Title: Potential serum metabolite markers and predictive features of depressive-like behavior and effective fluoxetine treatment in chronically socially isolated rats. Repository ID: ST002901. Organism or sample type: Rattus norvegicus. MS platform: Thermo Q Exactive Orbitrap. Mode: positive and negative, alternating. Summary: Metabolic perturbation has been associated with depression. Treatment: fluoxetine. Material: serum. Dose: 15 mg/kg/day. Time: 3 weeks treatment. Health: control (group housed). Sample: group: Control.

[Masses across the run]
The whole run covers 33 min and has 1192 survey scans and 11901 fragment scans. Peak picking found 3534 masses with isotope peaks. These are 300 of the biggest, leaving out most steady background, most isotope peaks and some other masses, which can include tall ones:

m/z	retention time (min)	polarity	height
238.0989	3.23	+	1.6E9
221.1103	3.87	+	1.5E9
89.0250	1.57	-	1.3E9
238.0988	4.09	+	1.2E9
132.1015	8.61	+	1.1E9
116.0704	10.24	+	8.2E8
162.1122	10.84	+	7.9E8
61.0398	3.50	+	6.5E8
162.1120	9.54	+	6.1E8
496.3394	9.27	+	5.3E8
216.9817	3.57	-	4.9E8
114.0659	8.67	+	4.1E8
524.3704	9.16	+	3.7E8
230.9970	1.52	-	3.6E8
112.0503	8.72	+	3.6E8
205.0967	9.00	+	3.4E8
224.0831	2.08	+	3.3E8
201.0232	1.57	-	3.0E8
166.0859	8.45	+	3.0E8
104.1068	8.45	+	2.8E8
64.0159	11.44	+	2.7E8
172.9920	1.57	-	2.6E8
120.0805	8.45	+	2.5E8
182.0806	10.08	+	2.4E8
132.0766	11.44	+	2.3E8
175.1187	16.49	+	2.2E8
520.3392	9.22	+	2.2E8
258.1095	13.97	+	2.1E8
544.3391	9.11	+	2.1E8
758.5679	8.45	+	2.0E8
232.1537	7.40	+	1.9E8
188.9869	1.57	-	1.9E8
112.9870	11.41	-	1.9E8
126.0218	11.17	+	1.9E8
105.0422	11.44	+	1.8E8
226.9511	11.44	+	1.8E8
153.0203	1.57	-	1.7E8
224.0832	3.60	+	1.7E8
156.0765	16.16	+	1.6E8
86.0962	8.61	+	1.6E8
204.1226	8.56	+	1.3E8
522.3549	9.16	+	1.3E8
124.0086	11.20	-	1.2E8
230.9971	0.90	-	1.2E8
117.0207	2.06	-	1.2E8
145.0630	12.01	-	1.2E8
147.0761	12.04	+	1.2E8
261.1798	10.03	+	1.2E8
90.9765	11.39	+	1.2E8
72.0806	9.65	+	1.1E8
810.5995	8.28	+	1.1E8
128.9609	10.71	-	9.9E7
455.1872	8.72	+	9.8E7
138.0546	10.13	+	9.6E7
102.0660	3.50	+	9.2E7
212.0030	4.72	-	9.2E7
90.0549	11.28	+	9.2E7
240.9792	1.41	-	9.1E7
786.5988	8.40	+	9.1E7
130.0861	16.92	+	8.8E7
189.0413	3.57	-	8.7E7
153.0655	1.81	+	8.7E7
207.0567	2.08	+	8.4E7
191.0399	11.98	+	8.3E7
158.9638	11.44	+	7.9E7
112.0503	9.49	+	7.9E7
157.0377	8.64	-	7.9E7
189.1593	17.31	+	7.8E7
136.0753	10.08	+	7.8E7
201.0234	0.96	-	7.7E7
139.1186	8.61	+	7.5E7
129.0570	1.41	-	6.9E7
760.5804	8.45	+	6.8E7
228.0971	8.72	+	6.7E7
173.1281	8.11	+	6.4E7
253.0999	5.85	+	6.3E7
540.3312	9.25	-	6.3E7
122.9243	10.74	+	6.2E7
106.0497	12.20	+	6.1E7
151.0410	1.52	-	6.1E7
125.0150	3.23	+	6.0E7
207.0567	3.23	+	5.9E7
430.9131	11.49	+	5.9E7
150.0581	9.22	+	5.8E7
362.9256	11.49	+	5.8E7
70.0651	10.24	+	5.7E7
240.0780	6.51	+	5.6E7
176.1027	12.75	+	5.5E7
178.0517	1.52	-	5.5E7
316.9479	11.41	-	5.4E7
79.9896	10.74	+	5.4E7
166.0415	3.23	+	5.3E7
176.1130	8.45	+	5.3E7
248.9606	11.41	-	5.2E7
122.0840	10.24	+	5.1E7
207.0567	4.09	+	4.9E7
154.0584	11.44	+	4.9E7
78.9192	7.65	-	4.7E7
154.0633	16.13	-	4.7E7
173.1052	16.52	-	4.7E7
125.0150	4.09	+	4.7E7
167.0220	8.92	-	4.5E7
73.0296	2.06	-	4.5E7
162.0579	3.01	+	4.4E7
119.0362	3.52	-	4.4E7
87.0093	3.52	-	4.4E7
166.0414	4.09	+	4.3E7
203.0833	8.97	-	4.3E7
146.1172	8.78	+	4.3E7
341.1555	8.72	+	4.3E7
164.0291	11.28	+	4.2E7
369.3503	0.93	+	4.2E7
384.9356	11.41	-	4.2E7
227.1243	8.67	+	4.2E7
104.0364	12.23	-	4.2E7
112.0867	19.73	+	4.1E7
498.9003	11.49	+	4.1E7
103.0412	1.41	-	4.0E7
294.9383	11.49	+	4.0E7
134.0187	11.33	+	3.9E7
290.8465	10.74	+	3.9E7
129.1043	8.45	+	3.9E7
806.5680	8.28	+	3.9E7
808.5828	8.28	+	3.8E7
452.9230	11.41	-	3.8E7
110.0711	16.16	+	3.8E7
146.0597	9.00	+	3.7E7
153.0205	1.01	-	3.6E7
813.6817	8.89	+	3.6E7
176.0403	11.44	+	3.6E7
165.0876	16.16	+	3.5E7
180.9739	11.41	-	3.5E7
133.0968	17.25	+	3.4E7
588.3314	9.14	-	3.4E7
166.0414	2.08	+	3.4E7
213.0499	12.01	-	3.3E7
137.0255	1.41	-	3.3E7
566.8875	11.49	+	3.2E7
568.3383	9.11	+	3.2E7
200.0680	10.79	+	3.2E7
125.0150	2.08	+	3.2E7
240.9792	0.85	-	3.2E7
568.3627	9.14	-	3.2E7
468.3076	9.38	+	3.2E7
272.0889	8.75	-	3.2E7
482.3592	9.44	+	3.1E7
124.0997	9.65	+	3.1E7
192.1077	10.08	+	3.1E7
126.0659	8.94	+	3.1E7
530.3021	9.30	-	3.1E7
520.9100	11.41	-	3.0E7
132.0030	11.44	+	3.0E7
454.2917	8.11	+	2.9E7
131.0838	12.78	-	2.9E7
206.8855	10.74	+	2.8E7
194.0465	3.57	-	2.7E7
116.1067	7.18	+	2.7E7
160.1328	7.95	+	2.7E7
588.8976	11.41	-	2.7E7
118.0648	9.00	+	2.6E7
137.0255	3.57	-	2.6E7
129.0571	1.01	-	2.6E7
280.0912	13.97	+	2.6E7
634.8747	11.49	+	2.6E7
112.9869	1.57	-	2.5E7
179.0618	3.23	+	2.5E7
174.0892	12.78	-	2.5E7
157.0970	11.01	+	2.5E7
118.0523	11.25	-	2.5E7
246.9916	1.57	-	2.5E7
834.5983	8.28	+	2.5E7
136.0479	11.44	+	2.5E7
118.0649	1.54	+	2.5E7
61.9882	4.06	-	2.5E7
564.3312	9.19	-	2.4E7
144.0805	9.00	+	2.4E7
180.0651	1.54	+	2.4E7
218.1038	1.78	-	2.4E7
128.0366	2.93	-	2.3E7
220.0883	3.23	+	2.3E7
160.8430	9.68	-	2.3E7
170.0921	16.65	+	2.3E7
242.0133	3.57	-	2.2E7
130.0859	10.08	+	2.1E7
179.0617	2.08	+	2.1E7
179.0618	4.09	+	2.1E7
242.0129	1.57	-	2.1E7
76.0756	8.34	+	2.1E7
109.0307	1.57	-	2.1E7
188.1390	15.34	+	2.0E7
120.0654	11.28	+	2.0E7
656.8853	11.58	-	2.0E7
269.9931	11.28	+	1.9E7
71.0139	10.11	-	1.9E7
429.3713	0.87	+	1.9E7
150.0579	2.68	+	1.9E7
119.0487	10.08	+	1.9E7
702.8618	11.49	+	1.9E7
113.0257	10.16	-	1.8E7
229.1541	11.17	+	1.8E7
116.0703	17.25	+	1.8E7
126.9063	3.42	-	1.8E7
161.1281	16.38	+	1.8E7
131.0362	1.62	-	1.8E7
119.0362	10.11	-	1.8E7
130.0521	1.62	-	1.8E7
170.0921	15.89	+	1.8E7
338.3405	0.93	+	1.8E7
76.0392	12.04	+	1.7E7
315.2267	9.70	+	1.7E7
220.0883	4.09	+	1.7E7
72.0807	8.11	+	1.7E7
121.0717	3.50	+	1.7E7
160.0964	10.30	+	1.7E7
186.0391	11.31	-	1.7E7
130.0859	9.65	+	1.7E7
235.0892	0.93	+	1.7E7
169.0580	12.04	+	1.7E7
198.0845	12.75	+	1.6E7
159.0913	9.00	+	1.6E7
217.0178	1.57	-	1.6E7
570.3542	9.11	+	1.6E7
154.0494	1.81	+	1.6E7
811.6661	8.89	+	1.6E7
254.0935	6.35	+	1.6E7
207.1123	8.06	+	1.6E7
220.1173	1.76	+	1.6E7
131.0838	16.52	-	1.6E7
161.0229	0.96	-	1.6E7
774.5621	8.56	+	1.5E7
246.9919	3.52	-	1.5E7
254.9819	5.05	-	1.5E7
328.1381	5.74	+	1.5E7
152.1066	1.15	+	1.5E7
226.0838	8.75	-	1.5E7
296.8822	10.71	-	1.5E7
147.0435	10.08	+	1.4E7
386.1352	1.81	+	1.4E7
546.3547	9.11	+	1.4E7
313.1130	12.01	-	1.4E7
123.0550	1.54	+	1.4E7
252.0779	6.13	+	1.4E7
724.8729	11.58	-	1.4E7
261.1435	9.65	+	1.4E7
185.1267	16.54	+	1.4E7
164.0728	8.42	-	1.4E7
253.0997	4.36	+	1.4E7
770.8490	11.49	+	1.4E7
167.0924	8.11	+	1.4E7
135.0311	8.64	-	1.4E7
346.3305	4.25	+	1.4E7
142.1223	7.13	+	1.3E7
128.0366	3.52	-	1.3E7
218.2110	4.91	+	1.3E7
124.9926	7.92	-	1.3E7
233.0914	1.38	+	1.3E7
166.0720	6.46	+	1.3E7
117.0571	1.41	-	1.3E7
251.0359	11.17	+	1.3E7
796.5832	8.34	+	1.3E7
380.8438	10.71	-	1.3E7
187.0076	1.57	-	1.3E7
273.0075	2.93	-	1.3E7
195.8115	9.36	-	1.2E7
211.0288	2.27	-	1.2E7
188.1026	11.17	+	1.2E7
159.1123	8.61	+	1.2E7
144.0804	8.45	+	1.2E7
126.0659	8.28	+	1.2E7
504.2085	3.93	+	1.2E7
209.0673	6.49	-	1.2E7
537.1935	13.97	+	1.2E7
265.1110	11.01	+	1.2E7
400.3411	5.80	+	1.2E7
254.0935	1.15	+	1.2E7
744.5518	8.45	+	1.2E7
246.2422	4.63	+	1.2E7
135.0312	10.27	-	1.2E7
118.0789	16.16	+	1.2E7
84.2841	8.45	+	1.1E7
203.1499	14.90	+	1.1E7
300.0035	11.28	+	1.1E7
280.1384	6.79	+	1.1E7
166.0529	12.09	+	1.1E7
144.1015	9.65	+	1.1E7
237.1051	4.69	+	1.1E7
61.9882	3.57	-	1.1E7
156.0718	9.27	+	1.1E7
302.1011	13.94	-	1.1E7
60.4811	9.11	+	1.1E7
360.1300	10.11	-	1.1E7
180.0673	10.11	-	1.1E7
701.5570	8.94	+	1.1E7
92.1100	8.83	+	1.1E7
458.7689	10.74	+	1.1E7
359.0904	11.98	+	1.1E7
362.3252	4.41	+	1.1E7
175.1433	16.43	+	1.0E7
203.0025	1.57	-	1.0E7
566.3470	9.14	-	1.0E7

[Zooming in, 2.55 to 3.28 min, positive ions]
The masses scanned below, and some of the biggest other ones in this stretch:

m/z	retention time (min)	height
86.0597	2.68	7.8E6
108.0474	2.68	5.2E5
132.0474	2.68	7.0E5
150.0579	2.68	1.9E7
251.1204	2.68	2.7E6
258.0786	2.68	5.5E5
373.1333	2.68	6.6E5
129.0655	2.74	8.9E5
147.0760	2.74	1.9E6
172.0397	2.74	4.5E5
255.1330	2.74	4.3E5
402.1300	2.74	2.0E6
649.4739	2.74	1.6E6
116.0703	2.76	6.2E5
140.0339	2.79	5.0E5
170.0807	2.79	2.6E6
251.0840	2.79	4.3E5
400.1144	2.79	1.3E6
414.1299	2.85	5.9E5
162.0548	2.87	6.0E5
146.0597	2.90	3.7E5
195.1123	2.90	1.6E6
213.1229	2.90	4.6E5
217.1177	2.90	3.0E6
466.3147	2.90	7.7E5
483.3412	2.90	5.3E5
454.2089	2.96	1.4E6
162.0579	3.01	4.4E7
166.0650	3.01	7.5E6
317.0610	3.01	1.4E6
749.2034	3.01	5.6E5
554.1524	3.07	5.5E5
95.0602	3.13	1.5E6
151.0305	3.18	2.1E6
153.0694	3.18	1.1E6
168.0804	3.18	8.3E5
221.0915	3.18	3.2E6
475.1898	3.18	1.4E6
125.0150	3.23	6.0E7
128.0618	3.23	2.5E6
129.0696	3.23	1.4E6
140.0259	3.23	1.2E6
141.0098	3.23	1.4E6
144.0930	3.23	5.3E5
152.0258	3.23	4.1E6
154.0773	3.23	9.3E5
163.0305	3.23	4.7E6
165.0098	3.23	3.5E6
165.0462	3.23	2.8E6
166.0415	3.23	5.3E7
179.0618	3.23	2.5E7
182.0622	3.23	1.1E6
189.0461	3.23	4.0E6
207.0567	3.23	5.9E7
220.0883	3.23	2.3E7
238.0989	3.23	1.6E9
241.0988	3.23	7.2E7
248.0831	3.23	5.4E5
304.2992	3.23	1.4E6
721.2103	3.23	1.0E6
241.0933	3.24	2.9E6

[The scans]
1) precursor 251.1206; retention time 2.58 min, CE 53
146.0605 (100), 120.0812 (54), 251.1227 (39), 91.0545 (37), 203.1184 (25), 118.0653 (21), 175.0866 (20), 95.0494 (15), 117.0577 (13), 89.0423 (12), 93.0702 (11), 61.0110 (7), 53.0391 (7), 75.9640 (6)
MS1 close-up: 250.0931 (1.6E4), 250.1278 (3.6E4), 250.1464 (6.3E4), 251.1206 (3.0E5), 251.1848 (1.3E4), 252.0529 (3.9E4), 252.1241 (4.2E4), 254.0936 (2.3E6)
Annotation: The ion is C13H19N2OS+. (p = 0.97)

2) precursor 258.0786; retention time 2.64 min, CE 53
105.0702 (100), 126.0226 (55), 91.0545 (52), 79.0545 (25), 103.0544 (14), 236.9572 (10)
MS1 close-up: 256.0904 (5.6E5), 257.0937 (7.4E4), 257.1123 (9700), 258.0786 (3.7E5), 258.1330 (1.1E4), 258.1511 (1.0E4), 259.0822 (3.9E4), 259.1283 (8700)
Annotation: Ion C11H16NO4S+, likely [M+H]+ of C11H15NO4S; structure open. (p = 0.80).
Candidates for C11H15NO4S [M+H]+, with the chance of each:
  0.09 O=C(CCc1ccccc1)NCCS(=O)(=O)O (in silico)
  0.91 other

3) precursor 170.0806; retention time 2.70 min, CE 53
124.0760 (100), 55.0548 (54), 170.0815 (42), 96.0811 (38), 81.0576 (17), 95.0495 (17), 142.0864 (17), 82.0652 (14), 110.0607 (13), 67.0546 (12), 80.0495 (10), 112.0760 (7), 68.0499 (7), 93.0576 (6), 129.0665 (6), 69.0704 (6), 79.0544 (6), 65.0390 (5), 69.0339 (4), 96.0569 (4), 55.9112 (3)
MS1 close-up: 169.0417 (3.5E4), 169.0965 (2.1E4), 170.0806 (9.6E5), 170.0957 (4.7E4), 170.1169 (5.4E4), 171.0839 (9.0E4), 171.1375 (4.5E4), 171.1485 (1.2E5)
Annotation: The ion is C8H12NO3+. (p = 1.00)

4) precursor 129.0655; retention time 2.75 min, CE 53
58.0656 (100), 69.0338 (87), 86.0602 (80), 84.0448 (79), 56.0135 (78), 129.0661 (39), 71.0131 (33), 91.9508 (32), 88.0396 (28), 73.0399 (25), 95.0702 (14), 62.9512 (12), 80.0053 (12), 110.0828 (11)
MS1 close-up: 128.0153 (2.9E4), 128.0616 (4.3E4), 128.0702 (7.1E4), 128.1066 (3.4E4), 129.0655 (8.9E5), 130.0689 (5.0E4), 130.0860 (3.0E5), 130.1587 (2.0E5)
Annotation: C5H8N2O2, [M+H]+: 5,6-dihydro thymine or an isomer (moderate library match). CC1CNC(=O)NC1=O. (Organoheterocyclic compounds / Diazines)

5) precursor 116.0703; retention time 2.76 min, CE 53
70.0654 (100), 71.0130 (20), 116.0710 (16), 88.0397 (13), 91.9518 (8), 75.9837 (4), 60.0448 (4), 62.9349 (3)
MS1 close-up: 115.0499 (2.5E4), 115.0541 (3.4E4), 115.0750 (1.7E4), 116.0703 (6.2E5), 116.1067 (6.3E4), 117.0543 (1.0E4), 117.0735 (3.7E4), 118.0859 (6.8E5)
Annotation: Ion C5H10NO2+, likely [M+H]+ of C5H9NO2; structure open. (p = 0.88). Class: Carboxylic acids and derivatives.
Candidates for C5H9NO2 [M+H]+, with the chance of each:
  0.41 Proline, O=C(O)C1CCCN1
  0.59 other

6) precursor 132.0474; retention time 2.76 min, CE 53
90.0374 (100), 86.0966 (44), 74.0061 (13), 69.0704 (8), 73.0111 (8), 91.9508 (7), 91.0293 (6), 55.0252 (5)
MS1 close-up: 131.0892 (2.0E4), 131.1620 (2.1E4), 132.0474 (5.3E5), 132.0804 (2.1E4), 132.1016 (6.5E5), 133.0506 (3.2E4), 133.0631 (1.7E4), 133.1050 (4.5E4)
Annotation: The ion is C5H10NOS+. (p = 1.00).
Candidates for C5H9NOS [M+H]+, with the chance of each:
  0.35 N-(2-methylsulfanylethenyl)acetamide, CSC=CNC(C)=O
  0.65 other

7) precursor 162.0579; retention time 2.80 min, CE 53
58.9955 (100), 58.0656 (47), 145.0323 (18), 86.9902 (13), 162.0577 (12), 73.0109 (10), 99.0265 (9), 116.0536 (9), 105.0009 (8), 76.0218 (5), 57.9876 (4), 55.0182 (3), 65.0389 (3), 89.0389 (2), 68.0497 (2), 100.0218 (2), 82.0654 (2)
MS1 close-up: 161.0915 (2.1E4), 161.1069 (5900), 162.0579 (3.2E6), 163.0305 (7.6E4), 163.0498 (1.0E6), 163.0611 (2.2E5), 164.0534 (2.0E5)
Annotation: The ion is C6H12NO2S+. (p = 1.00) Class: Carboxylic acids and derivatives.

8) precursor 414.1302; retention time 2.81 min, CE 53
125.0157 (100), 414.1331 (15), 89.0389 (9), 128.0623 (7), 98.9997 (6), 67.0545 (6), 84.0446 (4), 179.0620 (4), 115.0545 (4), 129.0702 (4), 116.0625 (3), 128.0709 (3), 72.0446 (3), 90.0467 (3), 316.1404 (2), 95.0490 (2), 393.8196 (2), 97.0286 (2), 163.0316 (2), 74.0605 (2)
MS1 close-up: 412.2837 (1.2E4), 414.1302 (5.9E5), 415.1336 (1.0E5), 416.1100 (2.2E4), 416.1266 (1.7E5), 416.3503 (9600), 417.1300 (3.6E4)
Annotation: Formula candidates: C18H25NO8P+ 0.80; C19H25ClNO7+ 0.20.

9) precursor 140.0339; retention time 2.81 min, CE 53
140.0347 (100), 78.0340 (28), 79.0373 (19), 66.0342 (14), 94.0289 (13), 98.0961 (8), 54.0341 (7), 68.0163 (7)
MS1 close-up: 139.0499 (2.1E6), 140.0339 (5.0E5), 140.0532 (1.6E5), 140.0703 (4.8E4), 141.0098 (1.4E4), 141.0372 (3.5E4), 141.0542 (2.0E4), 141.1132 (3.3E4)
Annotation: The ion is C6H6NO3+. (p = 1.00)

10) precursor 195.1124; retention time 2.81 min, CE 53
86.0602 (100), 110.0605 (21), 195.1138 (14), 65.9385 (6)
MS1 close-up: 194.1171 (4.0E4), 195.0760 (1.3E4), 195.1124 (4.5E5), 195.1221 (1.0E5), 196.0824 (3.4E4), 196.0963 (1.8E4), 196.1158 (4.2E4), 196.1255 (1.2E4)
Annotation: Ion C10H15N2O2+, likely [M+H]+ of C10H14N2O2; structure open. (p = 0.75).
Candidates for C10H14N2O2 [M+H]+, with the chance of each:
  0.07 N-[2-(4-aminophenoxy)ethyl]acetamide, CC(=O)NCCOc1ccc(N)cc1
  0.05 N-[2-(4-hydroxyanilino)ethyl]acetamide, CC(=O)NCCNc1ccc(O)cc1
  0.88 other

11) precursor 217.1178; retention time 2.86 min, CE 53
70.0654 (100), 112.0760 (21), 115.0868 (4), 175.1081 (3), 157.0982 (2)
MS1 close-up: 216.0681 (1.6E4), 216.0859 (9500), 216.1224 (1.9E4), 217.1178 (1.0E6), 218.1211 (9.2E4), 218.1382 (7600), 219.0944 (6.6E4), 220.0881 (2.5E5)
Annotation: Level 3: C9H16N2O4 | [M+H]+ | 2,5-Bis(acetylamino)pentanoic acid or isomer | CC(=O)NCCCC(NC(C)=O)C(=O)O. Class: Carboxylic acids and derivatives.

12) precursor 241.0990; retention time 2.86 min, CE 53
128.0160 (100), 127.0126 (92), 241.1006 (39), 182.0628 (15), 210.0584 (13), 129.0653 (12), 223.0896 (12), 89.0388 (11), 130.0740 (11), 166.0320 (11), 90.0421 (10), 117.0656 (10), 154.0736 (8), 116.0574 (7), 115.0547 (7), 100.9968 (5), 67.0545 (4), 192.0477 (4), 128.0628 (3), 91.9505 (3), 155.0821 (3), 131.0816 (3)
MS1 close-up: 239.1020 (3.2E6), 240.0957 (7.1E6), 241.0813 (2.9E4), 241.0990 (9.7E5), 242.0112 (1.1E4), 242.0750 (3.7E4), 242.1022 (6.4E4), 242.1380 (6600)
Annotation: Reads as iron adduct ion (FeC10H21N2O+). A better scan would help confirm this. (p = 0.88)

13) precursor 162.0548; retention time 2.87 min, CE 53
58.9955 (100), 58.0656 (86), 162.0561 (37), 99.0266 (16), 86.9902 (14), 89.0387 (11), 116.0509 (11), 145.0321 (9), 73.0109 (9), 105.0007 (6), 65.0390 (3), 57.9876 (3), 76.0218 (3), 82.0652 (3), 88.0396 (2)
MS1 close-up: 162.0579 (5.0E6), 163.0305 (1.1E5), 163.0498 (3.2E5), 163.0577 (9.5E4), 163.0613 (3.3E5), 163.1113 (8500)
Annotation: No confident match or formula. The spectrum may be mixed.

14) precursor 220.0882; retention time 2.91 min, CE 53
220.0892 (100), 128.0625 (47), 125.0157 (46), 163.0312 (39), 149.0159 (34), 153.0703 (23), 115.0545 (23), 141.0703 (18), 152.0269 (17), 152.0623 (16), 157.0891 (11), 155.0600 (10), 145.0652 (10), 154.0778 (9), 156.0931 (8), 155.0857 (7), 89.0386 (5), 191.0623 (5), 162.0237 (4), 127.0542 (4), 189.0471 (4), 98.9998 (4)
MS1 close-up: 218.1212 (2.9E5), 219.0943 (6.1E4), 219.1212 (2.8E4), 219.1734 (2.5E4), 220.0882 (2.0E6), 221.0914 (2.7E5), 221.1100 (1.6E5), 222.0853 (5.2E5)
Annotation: The ion is C13H15ClN+. (p = 0.98) Class: Benzene and substituted derivatives.

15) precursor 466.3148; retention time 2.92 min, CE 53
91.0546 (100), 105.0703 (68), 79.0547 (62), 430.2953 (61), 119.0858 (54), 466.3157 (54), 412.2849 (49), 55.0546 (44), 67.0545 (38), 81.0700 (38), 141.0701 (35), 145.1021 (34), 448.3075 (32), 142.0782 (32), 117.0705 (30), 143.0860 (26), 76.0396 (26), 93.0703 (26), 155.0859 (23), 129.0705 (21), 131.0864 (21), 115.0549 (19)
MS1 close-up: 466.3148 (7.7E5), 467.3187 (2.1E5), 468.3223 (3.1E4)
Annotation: The ion is C26H44NO6+. (p = 1.00) Class: Steroids and steroid derivatives.

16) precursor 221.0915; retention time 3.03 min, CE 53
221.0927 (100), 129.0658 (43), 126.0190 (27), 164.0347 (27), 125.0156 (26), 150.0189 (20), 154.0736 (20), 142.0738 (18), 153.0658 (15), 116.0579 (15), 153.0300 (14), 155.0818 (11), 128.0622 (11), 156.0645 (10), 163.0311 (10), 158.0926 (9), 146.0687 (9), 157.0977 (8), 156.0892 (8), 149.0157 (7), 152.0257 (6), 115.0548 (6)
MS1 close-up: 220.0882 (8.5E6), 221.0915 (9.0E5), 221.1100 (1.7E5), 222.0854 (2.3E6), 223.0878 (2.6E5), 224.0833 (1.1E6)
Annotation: The ion is C13H15ClN+. What was isolated is the M+1 isotope of that ion.

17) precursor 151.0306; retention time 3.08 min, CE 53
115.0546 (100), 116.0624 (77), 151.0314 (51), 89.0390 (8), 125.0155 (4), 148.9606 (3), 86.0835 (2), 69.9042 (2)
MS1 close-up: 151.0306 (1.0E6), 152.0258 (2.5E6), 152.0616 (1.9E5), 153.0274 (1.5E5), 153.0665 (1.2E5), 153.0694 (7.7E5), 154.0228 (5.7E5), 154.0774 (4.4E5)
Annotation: The ion is C9H8Cl+. (p = 0.99)

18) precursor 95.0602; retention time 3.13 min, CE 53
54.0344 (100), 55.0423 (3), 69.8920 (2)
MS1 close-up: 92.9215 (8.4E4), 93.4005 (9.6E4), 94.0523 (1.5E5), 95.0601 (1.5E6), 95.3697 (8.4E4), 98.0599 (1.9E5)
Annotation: The ion is C5H7N2+. (p = 0.97)

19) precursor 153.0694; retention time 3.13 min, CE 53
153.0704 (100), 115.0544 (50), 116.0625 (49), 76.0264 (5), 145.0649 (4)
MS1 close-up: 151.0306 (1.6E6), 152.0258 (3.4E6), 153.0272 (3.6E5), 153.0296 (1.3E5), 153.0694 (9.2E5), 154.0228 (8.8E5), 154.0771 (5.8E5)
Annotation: The ion is C12H9+.

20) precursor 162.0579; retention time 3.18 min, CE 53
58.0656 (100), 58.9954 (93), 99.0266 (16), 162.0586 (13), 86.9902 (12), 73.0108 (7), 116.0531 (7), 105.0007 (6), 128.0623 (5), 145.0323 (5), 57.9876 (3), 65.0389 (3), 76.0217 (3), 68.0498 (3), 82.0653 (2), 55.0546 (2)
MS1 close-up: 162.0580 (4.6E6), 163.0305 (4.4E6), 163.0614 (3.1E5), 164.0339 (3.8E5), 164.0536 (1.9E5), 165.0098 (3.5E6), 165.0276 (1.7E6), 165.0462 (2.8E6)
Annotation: Ion C6H12NO2S+, likely [M+H]+ of C6H11NO2S; structure open. (p = 1.00). Class: Carboxylic acids and derivatives.
Candidates for C6H11NO2S [M+H]+, with the chance of each:
  0.29 CC1(C)NC(C(=O)O)CS1
  0.24 2-ethyl-1,3-thiazolidine-4-carboxylic acid, CCC1NC(C(=O)O)CS1
  0.04 6-methylthiomorpholine-3-carboxylic acid, CC1CNC(C(=O)O)CS1
  0.43 other

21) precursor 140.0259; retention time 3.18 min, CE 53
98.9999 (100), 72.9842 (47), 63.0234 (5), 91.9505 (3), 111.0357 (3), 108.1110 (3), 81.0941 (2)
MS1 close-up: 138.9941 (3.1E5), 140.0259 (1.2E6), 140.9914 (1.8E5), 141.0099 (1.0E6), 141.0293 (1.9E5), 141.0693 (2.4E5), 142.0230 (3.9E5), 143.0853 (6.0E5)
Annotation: Tentative composition C7H7ClN+. (p = 0.64)

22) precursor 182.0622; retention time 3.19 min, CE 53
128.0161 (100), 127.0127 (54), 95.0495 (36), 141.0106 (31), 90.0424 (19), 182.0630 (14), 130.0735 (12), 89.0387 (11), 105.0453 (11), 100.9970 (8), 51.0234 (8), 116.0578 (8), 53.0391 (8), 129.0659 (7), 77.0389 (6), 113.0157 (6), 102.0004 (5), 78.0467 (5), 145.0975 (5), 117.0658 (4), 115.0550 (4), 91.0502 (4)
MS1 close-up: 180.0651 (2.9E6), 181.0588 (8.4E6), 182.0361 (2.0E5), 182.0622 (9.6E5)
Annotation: Not annotated.

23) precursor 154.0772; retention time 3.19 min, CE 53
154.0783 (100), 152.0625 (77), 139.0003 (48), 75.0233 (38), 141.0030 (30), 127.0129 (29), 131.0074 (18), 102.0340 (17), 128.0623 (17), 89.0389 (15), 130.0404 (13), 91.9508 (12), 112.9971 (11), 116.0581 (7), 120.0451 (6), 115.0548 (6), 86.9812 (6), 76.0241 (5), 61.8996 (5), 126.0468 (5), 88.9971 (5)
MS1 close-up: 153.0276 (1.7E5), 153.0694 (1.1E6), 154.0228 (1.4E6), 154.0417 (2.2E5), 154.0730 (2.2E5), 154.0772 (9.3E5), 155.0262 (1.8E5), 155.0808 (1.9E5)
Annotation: This mass peaks at the same time as that of scan 14, which has this ion among its fragments, so it may be a piece formed before the scan. From this scan alone: No confident match or formula. The spectrum may be mixed.

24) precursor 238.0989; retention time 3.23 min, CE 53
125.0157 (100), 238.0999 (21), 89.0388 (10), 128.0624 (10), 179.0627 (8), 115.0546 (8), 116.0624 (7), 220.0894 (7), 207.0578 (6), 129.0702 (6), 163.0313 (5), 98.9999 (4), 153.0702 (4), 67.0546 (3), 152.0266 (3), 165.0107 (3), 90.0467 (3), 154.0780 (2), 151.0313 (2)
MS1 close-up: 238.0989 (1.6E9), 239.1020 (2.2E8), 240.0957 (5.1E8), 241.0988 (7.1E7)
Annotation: [M+H]+, C13H16ClNO, CNC1(c2ccccc2Cl)CCCCC1=O, Ketamine [level 2]. Class: Benzene and substituted derivatives.

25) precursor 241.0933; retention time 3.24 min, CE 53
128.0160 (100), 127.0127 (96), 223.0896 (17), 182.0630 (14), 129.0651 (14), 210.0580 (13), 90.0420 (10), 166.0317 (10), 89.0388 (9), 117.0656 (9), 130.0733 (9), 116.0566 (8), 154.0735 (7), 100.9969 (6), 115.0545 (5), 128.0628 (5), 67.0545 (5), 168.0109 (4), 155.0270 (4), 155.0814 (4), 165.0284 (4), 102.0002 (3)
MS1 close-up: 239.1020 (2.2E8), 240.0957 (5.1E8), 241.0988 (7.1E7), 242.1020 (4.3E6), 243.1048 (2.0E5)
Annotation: No annotation. The spectrum may be mixed.

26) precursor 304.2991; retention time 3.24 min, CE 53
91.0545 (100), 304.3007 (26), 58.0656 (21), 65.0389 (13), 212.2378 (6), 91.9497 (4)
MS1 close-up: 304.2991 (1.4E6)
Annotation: Benzododecinium, CCCCCCCCCCCC[N+](C)(C)Cc1ccccc1 or a close isomer (C21H38N, [M]+). (p = 0.96) Class: Benzene and substituted derivatives.

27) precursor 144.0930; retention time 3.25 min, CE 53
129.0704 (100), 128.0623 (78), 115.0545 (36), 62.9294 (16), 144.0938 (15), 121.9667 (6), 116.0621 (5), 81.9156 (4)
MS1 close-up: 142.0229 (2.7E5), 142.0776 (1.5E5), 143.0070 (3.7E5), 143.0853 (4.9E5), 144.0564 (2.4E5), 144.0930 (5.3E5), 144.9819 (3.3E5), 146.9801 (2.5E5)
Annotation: Not annotated.

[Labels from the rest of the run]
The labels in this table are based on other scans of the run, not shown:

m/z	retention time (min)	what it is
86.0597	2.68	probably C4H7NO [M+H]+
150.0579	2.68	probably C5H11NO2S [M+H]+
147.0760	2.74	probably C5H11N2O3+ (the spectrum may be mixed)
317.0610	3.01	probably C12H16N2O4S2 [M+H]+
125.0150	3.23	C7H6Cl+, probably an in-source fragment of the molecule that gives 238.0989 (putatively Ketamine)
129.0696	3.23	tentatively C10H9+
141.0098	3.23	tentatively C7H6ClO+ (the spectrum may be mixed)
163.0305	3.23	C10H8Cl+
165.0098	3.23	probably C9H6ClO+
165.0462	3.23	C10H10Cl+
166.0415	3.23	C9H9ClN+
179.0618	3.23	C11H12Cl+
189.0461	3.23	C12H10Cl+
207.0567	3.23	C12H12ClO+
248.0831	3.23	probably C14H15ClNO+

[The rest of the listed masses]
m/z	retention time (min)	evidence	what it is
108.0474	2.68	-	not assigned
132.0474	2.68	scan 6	C5H10NOS+
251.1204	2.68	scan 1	C13H19N2OS+
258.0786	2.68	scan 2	probably C11H15NO4S [M+H]+
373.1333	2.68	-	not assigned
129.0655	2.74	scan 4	tentatively 5,6-dihydro thymine or an isomer, C5H8N2O2 [M+H]+
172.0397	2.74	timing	probably [M+Na]+ of the molecule that gives 150.0579 (C5H11NO2S)
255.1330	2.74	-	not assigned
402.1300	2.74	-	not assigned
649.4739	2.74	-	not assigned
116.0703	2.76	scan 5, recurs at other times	probably C5H9NO2 [M+H]+ (perhaps background, or a peak's tail)
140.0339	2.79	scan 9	C6H6NO3+
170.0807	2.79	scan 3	C8H12NO3+
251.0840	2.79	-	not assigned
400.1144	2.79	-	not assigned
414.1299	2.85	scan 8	not assigned
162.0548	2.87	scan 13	not assigned
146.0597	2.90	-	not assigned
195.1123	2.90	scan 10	probably C10H14N2O2 [M+H]+
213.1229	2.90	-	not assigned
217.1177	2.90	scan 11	tentatively 2,5-Bis(acetylamino)pentanoic acid or an isomer, C9H16N2O4 [M+H]+
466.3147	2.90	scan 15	C26H44NO6+
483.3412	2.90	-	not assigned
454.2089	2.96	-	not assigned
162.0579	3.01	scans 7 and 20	probably C6H11NO2S [M+H]+
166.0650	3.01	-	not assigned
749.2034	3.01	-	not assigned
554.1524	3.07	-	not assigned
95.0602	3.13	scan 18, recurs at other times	C5H7N2+ (perhaps background, or a peak's tail)
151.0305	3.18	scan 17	C9H8Cl+
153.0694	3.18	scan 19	probably C12H9+
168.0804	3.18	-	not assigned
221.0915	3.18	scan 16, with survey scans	probably an isotope peak of 220.0883
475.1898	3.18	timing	probably [2M+H]+ of the molecule that gives 238.0989 (putatively Ketamine)
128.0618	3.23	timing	probably an in-source fragment of the molecule that gives 238.0989 (putatively Ketamine)
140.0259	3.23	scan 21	tentatively C7H7ClN+
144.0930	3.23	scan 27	not assigned
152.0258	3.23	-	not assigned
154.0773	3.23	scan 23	not assigned
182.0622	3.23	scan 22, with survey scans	probably an isotope peak of 179.0618
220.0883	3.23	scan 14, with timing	probably [M+H-H2O]+ of the molecule that gives 238.0989 (putatively Ketamine)
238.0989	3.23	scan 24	putatively Ketamine, C13H16ClNO [M+H]+
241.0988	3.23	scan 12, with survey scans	probably an isotope peak of 238.0989
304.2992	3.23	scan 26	Benzododecinium or an isomer, C21H38N [M]+, usually a lab contaminant
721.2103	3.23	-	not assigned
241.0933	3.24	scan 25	not assigned

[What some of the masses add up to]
- At 2.68 min, 2 masses probably come from one molecule, C5H11NO2S: 150.0579 [M+H]+ and 172.0397 [M+Na]+.
- At 3.23 min, 5 masses probably come from one molecule, putatively Ketamine (C13H16ClNO): 238.0989 [M+H]+, 220.0883 [M+H-H2O]+, 475.1898 [2M+H]+, 125.0150 fragment and 128.0618 fragment.